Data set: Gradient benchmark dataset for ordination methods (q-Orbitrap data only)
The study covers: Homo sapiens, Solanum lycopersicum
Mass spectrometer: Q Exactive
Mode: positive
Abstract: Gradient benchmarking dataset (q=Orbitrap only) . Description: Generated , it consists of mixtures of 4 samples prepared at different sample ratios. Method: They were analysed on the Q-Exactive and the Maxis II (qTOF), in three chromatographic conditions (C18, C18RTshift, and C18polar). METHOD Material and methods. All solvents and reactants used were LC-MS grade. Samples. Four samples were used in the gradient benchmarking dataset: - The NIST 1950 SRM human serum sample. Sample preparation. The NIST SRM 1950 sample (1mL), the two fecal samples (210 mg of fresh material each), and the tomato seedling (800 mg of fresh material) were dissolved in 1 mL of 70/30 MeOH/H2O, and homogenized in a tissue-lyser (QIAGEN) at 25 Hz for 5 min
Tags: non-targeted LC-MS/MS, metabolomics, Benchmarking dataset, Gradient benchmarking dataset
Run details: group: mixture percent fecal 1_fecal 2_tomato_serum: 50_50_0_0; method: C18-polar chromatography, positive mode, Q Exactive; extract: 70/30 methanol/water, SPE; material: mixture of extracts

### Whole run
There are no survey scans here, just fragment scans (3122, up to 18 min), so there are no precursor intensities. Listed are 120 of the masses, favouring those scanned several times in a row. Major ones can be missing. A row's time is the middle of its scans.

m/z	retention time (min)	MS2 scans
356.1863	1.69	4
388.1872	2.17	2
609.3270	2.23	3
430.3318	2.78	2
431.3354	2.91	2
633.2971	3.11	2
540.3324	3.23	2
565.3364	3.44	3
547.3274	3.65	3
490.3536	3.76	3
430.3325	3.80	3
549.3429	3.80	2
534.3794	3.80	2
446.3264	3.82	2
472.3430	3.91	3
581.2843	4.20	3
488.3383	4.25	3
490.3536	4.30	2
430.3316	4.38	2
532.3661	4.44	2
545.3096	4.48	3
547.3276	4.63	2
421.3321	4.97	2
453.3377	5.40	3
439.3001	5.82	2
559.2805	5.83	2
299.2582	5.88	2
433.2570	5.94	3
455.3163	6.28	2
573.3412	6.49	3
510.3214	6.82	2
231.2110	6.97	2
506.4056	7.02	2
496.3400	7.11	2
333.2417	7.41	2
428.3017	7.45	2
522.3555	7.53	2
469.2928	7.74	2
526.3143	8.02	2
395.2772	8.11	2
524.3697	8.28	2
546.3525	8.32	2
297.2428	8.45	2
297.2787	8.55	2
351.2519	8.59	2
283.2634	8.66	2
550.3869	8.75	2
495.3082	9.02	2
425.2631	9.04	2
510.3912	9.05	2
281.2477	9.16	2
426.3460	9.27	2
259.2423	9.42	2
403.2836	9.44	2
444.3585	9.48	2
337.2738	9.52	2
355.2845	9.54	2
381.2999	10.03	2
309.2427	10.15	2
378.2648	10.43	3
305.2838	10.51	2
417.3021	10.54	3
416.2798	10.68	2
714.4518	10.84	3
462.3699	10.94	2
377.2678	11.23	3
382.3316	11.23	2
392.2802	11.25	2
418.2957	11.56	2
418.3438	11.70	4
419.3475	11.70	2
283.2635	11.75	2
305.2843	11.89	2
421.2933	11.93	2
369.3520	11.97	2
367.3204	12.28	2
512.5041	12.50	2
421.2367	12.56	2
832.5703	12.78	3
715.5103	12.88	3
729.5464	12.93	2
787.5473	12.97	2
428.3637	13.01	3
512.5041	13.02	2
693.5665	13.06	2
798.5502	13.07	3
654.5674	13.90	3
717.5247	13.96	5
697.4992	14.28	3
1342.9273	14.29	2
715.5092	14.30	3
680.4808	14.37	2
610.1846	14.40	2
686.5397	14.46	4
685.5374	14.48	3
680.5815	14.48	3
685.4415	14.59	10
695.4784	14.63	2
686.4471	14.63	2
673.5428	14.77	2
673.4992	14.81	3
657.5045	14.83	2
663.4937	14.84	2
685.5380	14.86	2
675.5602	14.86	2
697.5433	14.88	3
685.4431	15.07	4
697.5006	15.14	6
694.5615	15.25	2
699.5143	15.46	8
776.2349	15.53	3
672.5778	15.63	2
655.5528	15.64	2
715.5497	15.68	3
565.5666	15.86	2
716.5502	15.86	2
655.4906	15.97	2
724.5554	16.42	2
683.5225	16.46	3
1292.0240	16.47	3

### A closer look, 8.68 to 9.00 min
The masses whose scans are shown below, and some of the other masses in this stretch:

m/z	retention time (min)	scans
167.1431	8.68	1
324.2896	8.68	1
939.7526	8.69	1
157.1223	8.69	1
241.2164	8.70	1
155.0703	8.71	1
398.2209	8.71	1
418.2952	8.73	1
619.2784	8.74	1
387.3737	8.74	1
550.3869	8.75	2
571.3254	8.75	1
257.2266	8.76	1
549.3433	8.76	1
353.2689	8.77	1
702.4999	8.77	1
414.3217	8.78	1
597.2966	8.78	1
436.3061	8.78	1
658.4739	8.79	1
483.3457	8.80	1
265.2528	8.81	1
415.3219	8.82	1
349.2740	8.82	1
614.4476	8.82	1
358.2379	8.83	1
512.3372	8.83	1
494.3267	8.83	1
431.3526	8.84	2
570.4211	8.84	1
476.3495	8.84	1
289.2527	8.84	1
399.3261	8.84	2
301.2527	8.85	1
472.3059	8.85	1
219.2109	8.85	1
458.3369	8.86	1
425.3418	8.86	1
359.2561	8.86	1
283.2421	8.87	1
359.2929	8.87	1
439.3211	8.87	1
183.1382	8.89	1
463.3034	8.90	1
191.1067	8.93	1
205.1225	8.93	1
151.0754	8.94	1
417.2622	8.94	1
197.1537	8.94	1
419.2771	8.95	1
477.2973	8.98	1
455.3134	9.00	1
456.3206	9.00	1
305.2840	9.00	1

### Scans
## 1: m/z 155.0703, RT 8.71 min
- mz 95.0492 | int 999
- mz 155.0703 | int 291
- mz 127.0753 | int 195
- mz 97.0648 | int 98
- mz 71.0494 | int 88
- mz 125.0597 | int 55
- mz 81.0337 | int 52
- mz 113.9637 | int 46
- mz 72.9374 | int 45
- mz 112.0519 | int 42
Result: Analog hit: 3,4-Dimethoxy-5-hydroxybenzaldehyde | COc1cc(C=O)cc(O)c1OC | [M+H]+ | delta -27.9949 | -CO. (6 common, 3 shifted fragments) That gives C8H10O3 ([M+H]+). The link is tentative.
Peak assignments: 95.0492: C6H7O+ | 127.0753: C7H11O2+ | 155.0703: C8H11O3+ precursor

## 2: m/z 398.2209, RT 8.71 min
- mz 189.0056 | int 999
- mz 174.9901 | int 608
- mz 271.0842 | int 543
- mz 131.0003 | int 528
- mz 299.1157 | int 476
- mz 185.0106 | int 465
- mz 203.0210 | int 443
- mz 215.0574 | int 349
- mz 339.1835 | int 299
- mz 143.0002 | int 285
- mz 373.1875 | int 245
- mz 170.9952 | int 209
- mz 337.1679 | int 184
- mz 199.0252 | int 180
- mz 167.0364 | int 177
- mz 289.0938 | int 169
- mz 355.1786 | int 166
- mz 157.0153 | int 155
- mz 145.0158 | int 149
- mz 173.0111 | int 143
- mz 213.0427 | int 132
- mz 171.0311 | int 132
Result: No confident formula. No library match.

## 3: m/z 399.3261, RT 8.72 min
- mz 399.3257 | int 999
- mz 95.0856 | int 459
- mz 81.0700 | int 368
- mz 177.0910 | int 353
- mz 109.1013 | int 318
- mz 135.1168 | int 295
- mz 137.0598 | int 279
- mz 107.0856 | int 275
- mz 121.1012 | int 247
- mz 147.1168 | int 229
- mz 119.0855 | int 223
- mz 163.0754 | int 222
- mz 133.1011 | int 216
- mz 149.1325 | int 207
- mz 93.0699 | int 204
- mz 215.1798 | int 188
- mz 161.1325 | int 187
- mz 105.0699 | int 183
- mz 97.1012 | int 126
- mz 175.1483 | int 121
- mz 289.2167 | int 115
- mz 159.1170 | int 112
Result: Ion formula C27H43O2+; adduct and structure open. Confidence 1.00.
Peak assignments: 81.0700: C6H9+ | 93.0699: C7H9+ | 95.0856: C7H11+ | 97.1012: C7H13+ | 105.0699: C8H9+ | 107.0856: C8H11+ | 109.1013: C8H13+ | 119.0855: C9H11+ | 133.1011: C10H13+ | 137.0598: C8H9O2+ | 147.1168: C11H15+ | 149.1325: C11H17+ | 159.1170: C12H15+ | 161.1325: C12H17+ | 163.0754: C10H11O2+ | 175.1483: C13H19+ | 177.0910: C11H13O2+ | 215.1798: C16H23+ | 289.2167: C19H29O2+ | 399.3257: C27H43O2+ precursor
Ranked candidates: 0.07 C=C(CCCC(C)C1CCC2C3CCC4CC(O)CCC4(C)C3CCC12C)C(=O)O as [M+H-H2O]+ | 0.04 3beta,12alpha-Dihydroxy-5beta-cholestan-26-oic acid, CC(CCCC(C)C1CCC2C3CCC4CC(O)CCC4(C)C3CC(O)C12C)C(=O)O as [M+H-2H2O]+ | 0.89 none of these

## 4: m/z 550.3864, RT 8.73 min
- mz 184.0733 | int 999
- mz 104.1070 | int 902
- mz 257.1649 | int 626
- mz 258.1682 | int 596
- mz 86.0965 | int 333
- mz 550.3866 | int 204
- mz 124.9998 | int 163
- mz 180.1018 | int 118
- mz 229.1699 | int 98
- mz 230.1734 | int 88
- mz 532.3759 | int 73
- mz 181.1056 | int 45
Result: [M+H]+ of LPC 20:1, C28H56NO7P (rule-based lipid annotation).
Peak assignments: 86.0965: C5H12N+ | 104.1070: C5H14NO+ | 124.9998: C2H6O4P+ | 180.1018: C10H14NO2+ | 184.0733: C5H15NO4P+ | 532.3759: C28H55NO6P+ | 550.3866: C28H57NO7P+ precursor

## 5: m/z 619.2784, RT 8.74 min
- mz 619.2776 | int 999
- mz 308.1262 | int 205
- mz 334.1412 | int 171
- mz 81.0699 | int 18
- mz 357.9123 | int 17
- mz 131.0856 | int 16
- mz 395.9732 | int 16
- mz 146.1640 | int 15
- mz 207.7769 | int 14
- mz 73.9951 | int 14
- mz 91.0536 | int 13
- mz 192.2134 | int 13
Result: Tentatively O=C(C1C(C=CC=Cc2ccc3c(c2)OCO3)C(C=Cc2ccc3c(c2)OCO3)C1C(=O)N1CCCCC1)N1CCCCC1 or a related isomer (C36H40N2O6, [M+Na]+). Confidence 0.51. Likely class: Benzodioxoles. Another ion of the same compound would help confirm this.
Peak assignments: 81.0699: C6H9+ | 91.0536: C7H7+ | 131.0856: C10H11+ | 308.1262: C17H19NNaO3+ | 334.1412: C19H21NNaO3+ | 619.2776: C36H40N2NaO6+ precursor

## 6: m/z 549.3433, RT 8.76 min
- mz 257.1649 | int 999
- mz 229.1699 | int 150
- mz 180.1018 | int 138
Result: Ranked ion formulas (unconfirmed): C32H45N4O4+, score 0.08. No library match.

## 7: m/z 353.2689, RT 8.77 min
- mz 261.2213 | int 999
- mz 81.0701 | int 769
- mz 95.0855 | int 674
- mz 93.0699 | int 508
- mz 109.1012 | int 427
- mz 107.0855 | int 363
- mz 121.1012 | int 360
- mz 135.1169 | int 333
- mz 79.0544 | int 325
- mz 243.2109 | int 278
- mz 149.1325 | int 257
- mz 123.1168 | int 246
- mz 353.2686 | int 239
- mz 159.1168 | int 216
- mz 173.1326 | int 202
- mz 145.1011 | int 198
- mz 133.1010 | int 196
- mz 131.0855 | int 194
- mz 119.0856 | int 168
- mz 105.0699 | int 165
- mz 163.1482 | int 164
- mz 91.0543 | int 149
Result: Lipid MG 18:3 (C21H36O4, [M+H]+); chains and positions are not fixed. Confidence 0.93.
Peak assignments: 79.0544: C6H7+ | 81.0701: C6H9+ | 91.0543: C7H7+ | 93.0699: C7H9+ | 95.0855: C7H11+ | 105.0699: C8H9+ | 107.0855: C8H11+ | 109.1012: C8H13+ | 119.0856: C9H11+ | 123.1168: C9H15+ | 131.0855: C10H11+ | 133.1010: C10H13+ | 145.1011: C11H13+ | 149.1325: C11H17+ | 159.1168: C12H15+ | 163.1482: C12H19+ | 173.1326: C13H17+ | 243.2109: C18H27+ | 261.2213: C18H29O+ | 353.2686: C21H37O4+ precursor

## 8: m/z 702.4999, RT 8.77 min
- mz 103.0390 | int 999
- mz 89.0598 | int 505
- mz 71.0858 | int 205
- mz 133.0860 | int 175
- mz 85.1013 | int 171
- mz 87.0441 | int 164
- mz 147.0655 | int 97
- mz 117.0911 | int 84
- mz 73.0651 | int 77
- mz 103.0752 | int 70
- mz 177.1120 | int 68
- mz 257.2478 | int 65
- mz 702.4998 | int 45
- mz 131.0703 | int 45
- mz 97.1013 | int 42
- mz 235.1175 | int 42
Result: Tentatively CCCCCCCCCCCCOCCOCCOCCOCCOCCOCCOCCOCCOCCOCCOCC(=O)O or a related isomer (C34H68O13, [M+NH4]+). Confidence 0.52.
Peak assignments: 71.0858: C5H11+ | 73.0651: C4H9O+ | 85.1013: C6H13+ | 87.0441: C4H7O2+ | 89.0598: C4H9O2+ | 97.1013: C7H13+ | 103.0390: C4H7O3+ | 103.0752: C5H11O2+ | 117.0911: C6H13O2+ | 131.0703: C6H11O3+ | 133.0860: C6H13O3+ | 147.0655: C6H11O4+ | 177.1120: C8H17O4+ | 235.1175: C10H19O6+ | 257.2478: C16H33O2+ | 702.4998: C34H72NO13+ precursor
Ranked candidates for C34H68O13 [M+NH4]+: 0.33 CCCCCCCCCCCCOCCOCCOCCOCCOCCOCCOCCOCCOCCOCCOCC(=O)O | 0.67 none of these

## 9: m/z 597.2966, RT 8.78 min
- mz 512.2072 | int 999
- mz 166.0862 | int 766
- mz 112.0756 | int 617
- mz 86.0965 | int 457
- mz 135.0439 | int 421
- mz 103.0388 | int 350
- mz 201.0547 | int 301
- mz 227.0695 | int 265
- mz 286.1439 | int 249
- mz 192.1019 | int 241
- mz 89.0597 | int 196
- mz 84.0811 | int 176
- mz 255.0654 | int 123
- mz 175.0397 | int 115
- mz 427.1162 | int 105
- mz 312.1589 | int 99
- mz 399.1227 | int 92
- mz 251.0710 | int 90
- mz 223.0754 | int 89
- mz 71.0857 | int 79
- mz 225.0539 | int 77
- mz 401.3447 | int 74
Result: Elutes with scan 5, and the two masses fit one molecule, C36H40N2O6, as [M+Na]+ there and [M+H]+ here. Tentatively O=C(C1C(C=CC=Cc2ccc3c(c2)OCO3)C(C=Cc2ccc3c(c2)OCO3)C1C(=O)N1CCCCC1)N1CCCCC1 or a related isomer (C36H40N2O6, [M+H]+). Confidence 0.51.
Peak assignments: 71.0857: C5H11+ | 84.0811: C5H10N+ | 86.0965: C5H12N+ | 103.0388: C4H7O3+ | 112.0756: C6H10NO+ | 135.0439: C8H7O2+ | 166.0862: C9H12NO2+ | 175.0397: C10H7O3+ | 192.1019: C11H14NO2+ | 201.0547: C12H9O3+ | 223.0754: C15H11O2+ | 225.0539: C14H9O3+ | 227.0695: C14H11O3+ | 251.0710: C16H11O3+ | 255.0654: C15H11O4+ | 286.1439: C17H20NO3+ | 312.1589: C19H22NO3+ | 399.1227: C25H19O5+ | 512.2072: C31H30NO6+
Ranked candidates for C36H40N2O6 [M+H]+: 0.09 O=C(C1C(C=CC=Cc2ccc3c(c2)OCO3)C(C=Cc2ccc3c(c2)OCO3)C1C(=O)N1CCCCC1)N1CCCCC1 | 0.05 O=C(C1C=CC(C=Cc2ccc3c(c2)OCO3)C(C=Cc2ccc3c(c2)OCO3)C1C(=O)N1CCCCC1)N1CCCCC1 | 0.86 none of these

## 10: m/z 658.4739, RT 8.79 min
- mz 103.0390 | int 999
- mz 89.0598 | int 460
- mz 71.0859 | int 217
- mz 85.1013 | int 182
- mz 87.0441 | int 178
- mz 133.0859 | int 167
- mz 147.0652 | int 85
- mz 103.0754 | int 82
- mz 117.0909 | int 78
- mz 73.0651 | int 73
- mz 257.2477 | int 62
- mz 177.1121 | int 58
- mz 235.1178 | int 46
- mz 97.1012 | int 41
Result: Tentatively CCCCCCCCCCCCOCCOCCOCCOCCOCCOCCOCCOCCOCCOCC(=O)O or a related isomer (C32H64O12, [M+NH4]+). Confidence 0.51. Likely class: Carboxylic acids and derivatives.
Peak assignments: 71.0859: C5H11+ | 73.0651: C4H9O+ | 85.1013: C6H13+ | 87.0441: C4H7O2+ | 89.0598: C4H9O2+ | 97.1012: C7H13+ | 103.0390: C4H7O3+ | 103.0754: C5H11O2+ | 117.0909: C6H13O2+ | 133.0859: C6H13O3+ | 147.0652: C6H11O4+ | 177.1121: C8H17O4+ | 235.1178: C10H19O6+ | 257.2477: C16H33O2+
Ranked candidates for C32H64O12 [M+NH4]+: 0.36 CCCCCCCCCCCCOCCOCCOCCOCCOCCOCCOCCOCCOCCOCC(=O)O | 0.64 none of these

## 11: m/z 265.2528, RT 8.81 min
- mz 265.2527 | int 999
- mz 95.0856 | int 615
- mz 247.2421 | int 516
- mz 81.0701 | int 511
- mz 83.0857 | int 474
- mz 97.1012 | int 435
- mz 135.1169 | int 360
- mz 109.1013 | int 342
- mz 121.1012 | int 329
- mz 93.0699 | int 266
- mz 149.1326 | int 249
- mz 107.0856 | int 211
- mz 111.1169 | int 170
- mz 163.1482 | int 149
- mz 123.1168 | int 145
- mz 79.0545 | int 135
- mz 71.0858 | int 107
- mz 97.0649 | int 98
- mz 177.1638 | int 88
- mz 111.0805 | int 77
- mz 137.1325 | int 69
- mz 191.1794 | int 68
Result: Ion formula C18H33O+; adduct and structure open. Confidence 1.00. Likely class: Fatty Acyls.
Peak assignments: 71.0858: C5H11+ | 79.0545: C6H7+ | 81.0701: C6H9+ | 83.0857: C6H11+ | 93.0699: C7H9+ | 95.0856: C7H11+ | 97.0649: C6H9O+ | 97.1012: C7H13+ | 107.0856: C8H11+ | 109.1013: C8H13+ | 111.0805: C7H11O+ | 111.1169: C8H15+ | 123.1168: C9H15+ | 137.1325: C10H17+ | 149.1326: C11H17+ | 163.1482: C12H19+ | 177.1638: C13H21+ | 191.1794: C14H23+ | 247.2421: C18H31+ | 265.2527: C18H33O+ precursor

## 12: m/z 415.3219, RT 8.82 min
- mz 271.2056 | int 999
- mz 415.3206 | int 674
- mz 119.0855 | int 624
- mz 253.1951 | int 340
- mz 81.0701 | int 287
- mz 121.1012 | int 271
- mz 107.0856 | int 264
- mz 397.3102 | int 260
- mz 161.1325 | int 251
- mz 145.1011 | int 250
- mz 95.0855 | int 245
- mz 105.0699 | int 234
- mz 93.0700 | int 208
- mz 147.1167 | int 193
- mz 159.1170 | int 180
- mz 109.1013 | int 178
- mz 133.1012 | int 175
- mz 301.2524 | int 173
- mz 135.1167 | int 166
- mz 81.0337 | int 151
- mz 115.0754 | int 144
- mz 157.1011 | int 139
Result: Likely formula C27H42O3 ([M+H]+, ion C27H43O3+). Confidence 0.81.
Peak assignments: 81.0337: C5H5O+ | 81.0701: C6H9+ | 93.0700: C7H9+ | 95.0855: C7H11+ | 105.0699: C8H9+ | 107.0856: C8H11+ | 109.1013: C8H13+ | 115.0754: C6H11O2+ | 119.0855: C9H11+ | 133.1012: C10H13+ | 145.1011: C11H13+ | 147.1167: C11H15+ | 157.1011: C12H13+ | 159.1170: C12H15+ | 161.1325: C12H17+ | 253.1951: C19H25+ | 271.2056: C19H27O+ | 301.2524: C21H33O+ | 397.3102: C27H41O2+ | 415.3206: C27H43O3+ precursor
Ranked candidates for C27H42O3 [M+H]+: 0.14 Smilagenone, CC1CCC2(OC1)OC1CC3C4CCC5CC(=O)CCC5(C)C4CCC3(C)C1C2C | 0.06 CC1CCC2(OC1)OC1C(=O)C3C4CCC5CCCCC5(C)C4CCC3(C)C1C2C | 0.04 CC1CCC2(OC1)OC1CC3C4CC(O)C5CC=CCC5(C)C4CCC3(C)C1C2C | 0.04 CC1CCC2(OC1)OC1CC3C4CCC5CCCCC5(C)C4C(=O)CC3(C)C1C2C | 0.72 none of these

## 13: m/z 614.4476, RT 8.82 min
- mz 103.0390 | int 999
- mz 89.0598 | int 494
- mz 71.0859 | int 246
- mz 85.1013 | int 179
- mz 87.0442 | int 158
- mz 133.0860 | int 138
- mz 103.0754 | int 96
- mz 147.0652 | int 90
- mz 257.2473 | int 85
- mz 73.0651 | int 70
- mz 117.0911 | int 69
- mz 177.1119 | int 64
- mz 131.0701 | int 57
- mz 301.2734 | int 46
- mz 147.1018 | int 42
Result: Tentatively CCCCCCCCCCCCOCCOCCOCCOCCOCCOCCOCCOCCOCC(=O)O or a related isomer (C30H60O11, [M+NH4]+). Confidence 0.51.
Peak assignments: 71.0859: C5H11+ | 73.0651: C4H9O+ | 85.1013: C6H13+ | 87.0442: C4H7O2+ | 89.0598: C4H9O2+ | 103.0390: C4H7O3+ | 103.0754: C5H11O2+ | 117.0911: C6H13O2+ | 131.0701: C6H11O3+ | 133.0860: C6H13O3+ | 147.0652: C6H11O4+ | 147.1018: C7H15O3+ | 177.1119: C8H17O4+ | 257.2473: C16H33O2+ | 301.2734: C18H37O3+
Ranked candidates for C30H60O11 [M+NH4]+: 0.39 CCCCCCCCCCCCOCCOCCOCCOCCOCCOCCOCCOCCOCC(=O)O | 0.61 none of these

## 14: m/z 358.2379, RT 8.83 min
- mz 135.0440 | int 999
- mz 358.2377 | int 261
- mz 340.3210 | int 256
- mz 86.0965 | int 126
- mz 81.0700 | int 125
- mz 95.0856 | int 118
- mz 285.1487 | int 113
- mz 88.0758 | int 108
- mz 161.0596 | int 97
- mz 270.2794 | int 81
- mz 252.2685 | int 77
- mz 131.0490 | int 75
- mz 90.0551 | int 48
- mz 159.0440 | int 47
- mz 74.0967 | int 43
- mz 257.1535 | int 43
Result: Tentatively CC(C)CNC(=O)C=CCCCCCCC=Cc1ccc2c(c1)OCO2 or a related isomer (C22H31NO3, [M+H]+). Confidence 0.52.
Peak assignments: 74.0967: C4H12N+ | 81.0700: C6H9+ | 86.0965: C5H12N+ | 88.0758: C4H10NO+ | 90.0551: C3H8NO2+ | 95.0856: C7H11+ | 131.0490: C9H7O+ | 135.0440: C8H7O2+ | 159.0440: C10H7O2+ | 161.0596: C10H9O2+ | 257.1535: C17H21O2+ | 285.1487: C18H21O3+ | 358.2377: C22H32NO3+ precursor
Ranked candidates for C22H31NO3 [M+H]+: 0.38 CC(C)CNC(=O)C=CCCCCCCC=Cc1ccc2c(c1)OCO2 | 0.03 11-(1,3-benzodioxol-5-yl)-N-butan-2-ylundeca-2,10-dienamide, CCC(C)NC(=O)C=CCCCCCCC=Cc1ccc2c(c1)OCO2 | 0.59 none of these

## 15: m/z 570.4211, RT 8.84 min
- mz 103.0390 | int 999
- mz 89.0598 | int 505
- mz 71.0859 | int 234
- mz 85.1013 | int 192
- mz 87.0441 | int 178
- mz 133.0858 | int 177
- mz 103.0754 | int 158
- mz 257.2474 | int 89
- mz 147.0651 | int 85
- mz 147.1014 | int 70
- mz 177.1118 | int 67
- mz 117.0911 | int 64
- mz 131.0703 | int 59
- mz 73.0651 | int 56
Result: Tentatively CCCCCCCCCCCCOCCOCCOCCOCCOCCOCCOCCOCC(=O)O or a related isomer (C28H56O10, [M+NH4]+). Confidence 0.51.
Peak assignments: 71.0859: C5H11+ | 73.0651: C4H9O+ | 85.1013: C6H13+ | 87.0441: C4H7O2+ | 89.0598: C4H9O2+ | 103.0390: C4H7O3+ | 103.0754: C5H11O2+ | 117.0911: C6H13O2+ | 131.0703: C6H11O3+ | 133.0858: C6H13O3+ | 147.0651: C6H11O4+ | 147.1014: C7H15O3+ | 177.1118: C8H17O4+ | 257.2474: C16H33O2+
Ranked candidates for C28H56O10 [M+NH4]+: 0.34 CCCCCCCCCCCCOCCOCCOCCOCCOCCOCCOCCOCC(=O)O | 0.66 none of these

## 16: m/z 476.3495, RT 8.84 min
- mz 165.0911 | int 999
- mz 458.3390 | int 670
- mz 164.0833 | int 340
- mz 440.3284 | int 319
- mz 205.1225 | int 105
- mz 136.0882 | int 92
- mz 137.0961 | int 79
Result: Precursor loses H2O to 458.3390, 2 H2O to 440.3284. Ranked ion formulas (unconfirmed): C27H46N3O4+, score 0.80. If right, neutral C27H45N3O4, [M+H]+. If C27H46N3O4+: fragment formulas: 458.3390 C27H44N3O3+, 440.3284 C27H42N3O2+, 205.1225 C13H17O2+, 165.0911 C10H13O2+, 137.0961 C9H13O+. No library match.

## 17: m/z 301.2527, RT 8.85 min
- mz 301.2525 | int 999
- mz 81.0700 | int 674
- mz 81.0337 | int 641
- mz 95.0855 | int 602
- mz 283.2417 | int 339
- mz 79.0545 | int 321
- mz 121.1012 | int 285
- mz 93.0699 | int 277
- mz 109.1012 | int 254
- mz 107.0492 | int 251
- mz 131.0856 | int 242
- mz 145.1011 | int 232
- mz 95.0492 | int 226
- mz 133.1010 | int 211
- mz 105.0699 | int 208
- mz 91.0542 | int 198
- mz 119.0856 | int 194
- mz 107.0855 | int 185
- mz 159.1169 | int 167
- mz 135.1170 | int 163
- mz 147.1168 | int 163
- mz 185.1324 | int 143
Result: Ion formula C21H33O+; adduct and structure open. Confidence 0.99.
Peak assignments: 79.0545: C6H7+ | 81.0337: C5H5O+ | 81.0700: C6H9+ | 91.0542: C7H7+ | 93.0699: C7H9+ | 95.0492: C6H7O+ | 95.0855: C7H11+ | 105.0699: C8H9+ | 107.0492: C7H7O+ | 107.0855: C8H11+ | 109.1012: C8H13+ | 119.0856: C9H11+ | 131.0856: C10H11+ | 133.1010: C10H13+ | 145.1011: C11H13+ | 147.1168: C11H15+ | 159.1169: C12H15+ | 185.1324: C14H17+ | 283.2417: C21H31+ | 301.2525: C21H33O+ precursor

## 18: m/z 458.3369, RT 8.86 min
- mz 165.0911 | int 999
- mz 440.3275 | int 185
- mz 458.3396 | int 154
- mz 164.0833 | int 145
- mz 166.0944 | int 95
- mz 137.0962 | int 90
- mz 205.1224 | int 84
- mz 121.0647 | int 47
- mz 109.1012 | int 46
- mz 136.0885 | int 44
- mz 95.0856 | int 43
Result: Ion formula probably C29H45O4+. The selected precursor is its M+1 isotope peak. Confidence 0.62.

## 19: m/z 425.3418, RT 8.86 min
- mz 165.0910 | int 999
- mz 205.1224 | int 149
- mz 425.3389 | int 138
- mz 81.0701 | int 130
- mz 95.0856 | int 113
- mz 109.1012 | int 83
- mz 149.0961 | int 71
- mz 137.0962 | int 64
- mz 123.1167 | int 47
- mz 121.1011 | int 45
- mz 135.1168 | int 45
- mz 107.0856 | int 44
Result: Likely formula C29H44O2 ([M+H]+, ion C29H45O2+). Confidence 0.92. Likely class: Prenol lipids.
Peak assignments: 81.0701: C6H9+ | 95.0856: C7H11+ | 107.0856: C8H11+ | 109.1012: C8H13+ | 123.1167: C9H15+ | 137.0962: C9H13O+ | 149.0961: C10H13O+ | 165.0910: C10H13O2+ | 205.1224: C13H17O2+ | 425.3389: C29H45O2+ precursor
Ranked candidates for C29H44O2 [M+H]+: 0.55 alpha-Tocotrienol, CC(C)=CCCC(C)=CCCC(C)=CCCC1(C)CCc2c(C)c(O)c(C)c(C)c2O1 | 0.03 C=CC(=C(C)CCC=C(C)CCCC(C)C)C1(C)CCc2c(C)c(O)c(C)c(C)c2O1 | 0.42 none of these

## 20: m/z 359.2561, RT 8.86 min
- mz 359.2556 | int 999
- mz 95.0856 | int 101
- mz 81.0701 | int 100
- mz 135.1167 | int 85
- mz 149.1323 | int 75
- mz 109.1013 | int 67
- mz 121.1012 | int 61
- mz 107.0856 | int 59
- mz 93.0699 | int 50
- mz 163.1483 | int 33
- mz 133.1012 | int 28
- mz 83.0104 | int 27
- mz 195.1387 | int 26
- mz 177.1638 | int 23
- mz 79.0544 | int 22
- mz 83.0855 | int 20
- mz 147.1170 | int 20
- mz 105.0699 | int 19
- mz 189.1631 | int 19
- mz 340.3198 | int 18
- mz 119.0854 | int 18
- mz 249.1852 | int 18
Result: Ion formula probably C21H36NaO3+. Another ion of the same compound would help confirm this. Confidence 0.82.
Peak assignments: 79.0544: C6H7+ | 81.0701: C6H9+ | 83.0104: C2H4NaO2+ | 83.0855: C6H11+ | 93.0699: C7H9+ | 95.0856: C7H11+ | 105.0699: C8H9+ | 107.0856: C8H11+ | 109.1013: C8H13+ | 119.0854: C9H11+ | 133.1012: C10H13+ | 147.1170: C11H15+ | 149.1323: C11H17+ | 163.1483: C12H19+ | 177.1638: C13H21+ | 189.1631: C14H21+ | 195.1387: C12H19O2+ | 249.1852: C16H25O2+ | 359.2556: C21H36NaO3+ precursor

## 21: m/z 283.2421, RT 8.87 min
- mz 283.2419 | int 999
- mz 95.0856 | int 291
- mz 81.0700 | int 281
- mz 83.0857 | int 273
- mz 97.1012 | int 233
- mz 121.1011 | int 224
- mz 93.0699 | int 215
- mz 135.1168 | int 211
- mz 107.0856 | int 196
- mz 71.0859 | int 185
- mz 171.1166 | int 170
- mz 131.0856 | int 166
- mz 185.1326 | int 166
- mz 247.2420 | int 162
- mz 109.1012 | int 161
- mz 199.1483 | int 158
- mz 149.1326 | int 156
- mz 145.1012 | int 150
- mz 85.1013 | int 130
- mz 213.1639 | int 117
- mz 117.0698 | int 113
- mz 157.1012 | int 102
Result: Ranked ion formulas (unconfirmed): C21H31+, score 0.90. If C21H31+: fragments: 213.1639 C16H21+, 199.1483 C15H19+, 185.1326 C14H17+, 171.1166 C13H15+, 157.1012 C12H13+, 149.1326 C11H17+, 145.1012 C11H13+, 131.0856 C10H11+, 117.0698 C9H9+, 109.1012 C8H13+, 107.0856 C8H11+, 97.1012 C7H13+, 95.0856 C7H11+, 93.0699 C7H9+, 85.1013 C6H13+, 83.0857 C6H11+, 81.0700 C6H9+, 71.0859 C5H11+. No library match.

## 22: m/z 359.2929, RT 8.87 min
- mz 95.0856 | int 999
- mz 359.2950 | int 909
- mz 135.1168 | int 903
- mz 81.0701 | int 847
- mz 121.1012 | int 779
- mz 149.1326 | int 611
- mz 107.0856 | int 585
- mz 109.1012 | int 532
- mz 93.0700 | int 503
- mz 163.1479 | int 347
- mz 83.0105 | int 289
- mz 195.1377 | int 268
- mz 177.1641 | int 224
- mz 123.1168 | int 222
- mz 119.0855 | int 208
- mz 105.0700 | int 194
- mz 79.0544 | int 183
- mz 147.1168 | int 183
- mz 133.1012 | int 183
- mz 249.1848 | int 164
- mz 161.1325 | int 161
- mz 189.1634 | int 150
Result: Likely Lithocholic acid, CC(CCC(=O)O)C1CCC2C3CCC4CC(O)CCC4(C)C3CCC12C or a close isomer (C24H40O3, [M+H-H2O]+). Confidence 0.83. Likely class: Steroids and steroid derivatives.
Peak assignments: 79.0544: C6H7+ | 81.0701: C6H9+ | 93.0700: C7H9+ | 95.0856: C7H11+ | 105.0700: C8H9+ | 107.0856: C8H11+ | 109.1012: C8H13+ | 119.0855: C9H11+ | 123.1168: C9H15+ | 133.1012: C10H13+ | 147.1168: C11H15+ | 149.1326: C11H17+ | 161.1325: C12H17+ | 163.1479: C12H19+ | 177.1641: C13H21+ | 189.1634: C14H21+ | 195.1377: C12H19O2+ | 249.1848: C16H25O2+ | 359.2950: C24H39O2+ precursor
Ranked candidates for C24H40O3 [M+H-H2O]+: 0.30 Lithocholic acid, CC(CCC(=O)O)C1CCC2C3CCC4CC(O)CCC4(C)C3CCC12C | 0.04 CC(CCC(=O)O)C1CCC2C3CCC4CCCC(O)C4(C)C3CCC12C | 0.03 7alpha-Hydroxy-5beta-cholan-24-oic Acid, CC(CCC(=O)O)C1CCC2C3C(O)CC4CCCCC4(C)C3CCC12C | 0.63 none of these

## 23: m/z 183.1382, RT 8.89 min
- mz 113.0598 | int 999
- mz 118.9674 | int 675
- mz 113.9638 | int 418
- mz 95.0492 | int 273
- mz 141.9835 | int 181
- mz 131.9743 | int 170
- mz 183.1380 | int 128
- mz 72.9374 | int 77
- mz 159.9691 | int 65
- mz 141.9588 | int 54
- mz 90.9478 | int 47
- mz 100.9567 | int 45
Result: Likely formula C11H18O2 ([M+H]+, ion C11H19O2+). Some main peaks are unassigned, so the spectrum may be mixed.

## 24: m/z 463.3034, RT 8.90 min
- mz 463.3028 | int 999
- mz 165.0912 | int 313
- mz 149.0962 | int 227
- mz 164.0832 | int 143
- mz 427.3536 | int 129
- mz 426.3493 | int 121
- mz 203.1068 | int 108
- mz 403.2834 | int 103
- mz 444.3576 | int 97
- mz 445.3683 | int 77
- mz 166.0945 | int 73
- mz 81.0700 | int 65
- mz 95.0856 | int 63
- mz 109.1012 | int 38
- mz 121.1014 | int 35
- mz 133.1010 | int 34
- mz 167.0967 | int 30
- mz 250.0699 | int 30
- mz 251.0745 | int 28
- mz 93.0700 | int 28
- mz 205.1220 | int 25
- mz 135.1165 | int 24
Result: Fragments with one fitting formula: 165.0912 C10H13O2+, 149.0962 C10H13O+, 133.1010 C10H13+, 109.1012 C8H13+, 95.0856 C7H11+, 93.0700 C7H9+, 81.0700 C6H9+. No confident formula. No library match.

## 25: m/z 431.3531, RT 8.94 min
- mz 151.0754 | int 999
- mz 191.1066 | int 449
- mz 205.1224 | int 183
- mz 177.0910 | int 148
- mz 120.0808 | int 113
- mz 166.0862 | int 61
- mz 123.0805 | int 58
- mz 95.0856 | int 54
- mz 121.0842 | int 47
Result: The ion is best explained as C28H47O3+.
Peak assignments: 95.0856: C7H11+ | 123.0805: C8H11O+ | 151.0754: C9H11O2+ | 177.0910: C11H13O2+ | 191.1066: C12H15O2+ | 205.1224: C13H17O2+

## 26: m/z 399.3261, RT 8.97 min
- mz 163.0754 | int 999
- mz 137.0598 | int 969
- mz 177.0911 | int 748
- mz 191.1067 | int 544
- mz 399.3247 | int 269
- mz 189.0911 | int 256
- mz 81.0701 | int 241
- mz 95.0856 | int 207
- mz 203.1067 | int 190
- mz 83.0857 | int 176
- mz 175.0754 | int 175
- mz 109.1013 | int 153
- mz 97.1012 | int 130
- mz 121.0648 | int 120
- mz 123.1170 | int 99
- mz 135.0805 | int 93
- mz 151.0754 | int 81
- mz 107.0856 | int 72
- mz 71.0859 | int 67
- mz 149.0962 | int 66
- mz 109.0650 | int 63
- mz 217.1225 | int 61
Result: Ion formula C27H43O2+; adduct and structure open. Confidence 0.99.
Peak assignments: 71.0859: C5H11+ | 81.0701: C6H9+ | 83.0857: C6H11+ | 95.0856: C7H11+ | 97.1012: C7H13+ | 107.0856: C8H11+ | 109.0650: C7H9O+ | 109.1013: C8H13+ | 121.0648: C8H9O+ | 123.1170: C9H15+ | 135.0805: C9H11O+ | 137.0598: C8H9O2+ | 149.0962: C10H13O+ | 151.0754: C9H11O2+ | 163.0754: C10H11O2+ | 175.0754: C11H11O2+ | 177.0911: C11H13O2+ | 189.0911: C12H13O2+ | 191.1067: C12H15O2+ | 203.1067: C13H15O2+ | 217.1225: C14H17O2+ | 399.3247: C27H43O2+ precursor

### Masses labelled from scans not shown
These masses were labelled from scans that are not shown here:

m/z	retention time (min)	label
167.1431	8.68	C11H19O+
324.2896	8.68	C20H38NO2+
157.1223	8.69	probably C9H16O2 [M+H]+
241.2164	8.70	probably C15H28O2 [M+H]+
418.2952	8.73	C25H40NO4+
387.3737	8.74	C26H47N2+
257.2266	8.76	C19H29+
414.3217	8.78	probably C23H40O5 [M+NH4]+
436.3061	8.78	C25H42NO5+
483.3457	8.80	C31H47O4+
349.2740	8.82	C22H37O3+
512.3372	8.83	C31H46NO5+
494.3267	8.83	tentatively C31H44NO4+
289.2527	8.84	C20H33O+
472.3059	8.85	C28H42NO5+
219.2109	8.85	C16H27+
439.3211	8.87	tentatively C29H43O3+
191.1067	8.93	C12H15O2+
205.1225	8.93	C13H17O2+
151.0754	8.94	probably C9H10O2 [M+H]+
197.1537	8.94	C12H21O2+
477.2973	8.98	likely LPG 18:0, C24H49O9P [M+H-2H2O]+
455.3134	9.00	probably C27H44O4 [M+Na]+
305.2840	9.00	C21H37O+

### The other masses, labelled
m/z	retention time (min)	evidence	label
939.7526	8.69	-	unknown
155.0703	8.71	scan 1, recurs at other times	probably C8H10O3 [M+H]+ (perhaps background, or a peak's tail)
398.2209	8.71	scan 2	unknown
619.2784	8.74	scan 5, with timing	probably [M+Na]+ of the molecule that gives 597.2966 (C36H40N2O6)
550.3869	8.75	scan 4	LPC 20:1, C28H56NO7P [M+H]+
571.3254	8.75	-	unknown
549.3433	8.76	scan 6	unknown
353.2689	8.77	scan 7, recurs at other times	MG 18:3, C21H36O4 [M+H]+ (perhaps background, or a peak's tail)
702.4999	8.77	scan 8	tentatively CCCCCCCCCCCCOCCOCCOCCOCCOCCOCCOCCOCCOCCOCCOCC(=O)O or an isomer, C34H68O13 [M+NH4]+, usually a lab contaminant
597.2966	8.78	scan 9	tentatively O=C(C1C(C=CC=Cc2ccc3c(c2)OCO3)C(C=Cc2ccc3c(c2)OCO3)C1C(=O)N1CCCCC1)N1CCCCC1 or an isomer, C36H40N2O6 [M+H]+
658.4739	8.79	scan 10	tentatively CCCCCCCCCCCCOCCOCCOCCOCCOCCOCCOCCOCCOCCOCC(=O)O or an isomer, C32H64O12 [M+NH4]+, usually a lab contaminant
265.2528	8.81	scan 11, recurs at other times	C18H33O+ (perhaps background, or a peak's tail)
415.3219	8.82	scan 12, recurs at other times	probably C27H42O3 [M+H]+ (perhaps background, or a peak's tail)
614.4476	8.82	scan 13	tentatively CCCCCCCCCCCCOCCOCCOCCOCCOCCOCCOCCOCCOCC(=O)O or an isomer, C30H60O11 [M+NH4]+, usually a lab contaminant
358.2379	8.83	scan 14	tentatively CC(C)CNC(=O)C=CCCCCCCC=Cc1ccc2c(c1)OCO2 or an isomer, C22H31NO3 [M+H]+
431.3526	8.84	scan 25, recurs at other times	C28H47O3+ (perhaps background, or a peak's tail)
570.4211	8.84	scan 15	tentatively CCCCCCCCCCCCOCCOCCOCCOCCOCCOCCOCCOCC(=O)O or an isomer, C28H56O10 [M+NH4]+, usually a lab contaminant
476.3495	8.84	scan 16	unknown
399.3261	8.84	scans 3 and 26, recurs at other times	C27H43O2+ (perhaps background, or a peak's tail)
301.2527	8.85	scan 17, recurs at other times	C21H33O+ (perhaps background, or a peak's tail)
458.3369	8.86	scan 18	perhaps an isotope peak of C29H45O4+
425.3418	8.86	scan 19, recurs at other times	probably C29H44O2 [M+H]+ (perhaps background, or a peak's tail)
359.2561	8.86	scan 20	tentatively C21H36NaO3+
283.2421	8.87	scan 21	unknown
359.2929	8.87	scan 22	likely Lithocholic acid or an isomer, C24H40O3 [M+H-H2O]+
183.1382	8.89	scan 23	probably C11H18O2 [M+H]+ (the spectrum may be mixed)
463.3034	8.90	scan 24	unknown
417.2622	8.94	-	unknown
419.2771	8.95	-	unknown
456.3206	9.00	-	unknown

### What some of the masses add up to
- At 8.78 min, 2 masses probably come from one molecule, tentatively O=C(C1C(C=CC=Cc2ccc3c(c2)OCO3)C(C=Cc2ccc3c(c2)OCO3)C1C(=O)N1CCCCC1)N1CCCCC1 or an isomer (C36H40N2O6): 597.2966 [M+H]+ and 619.2784 [M+Na]+.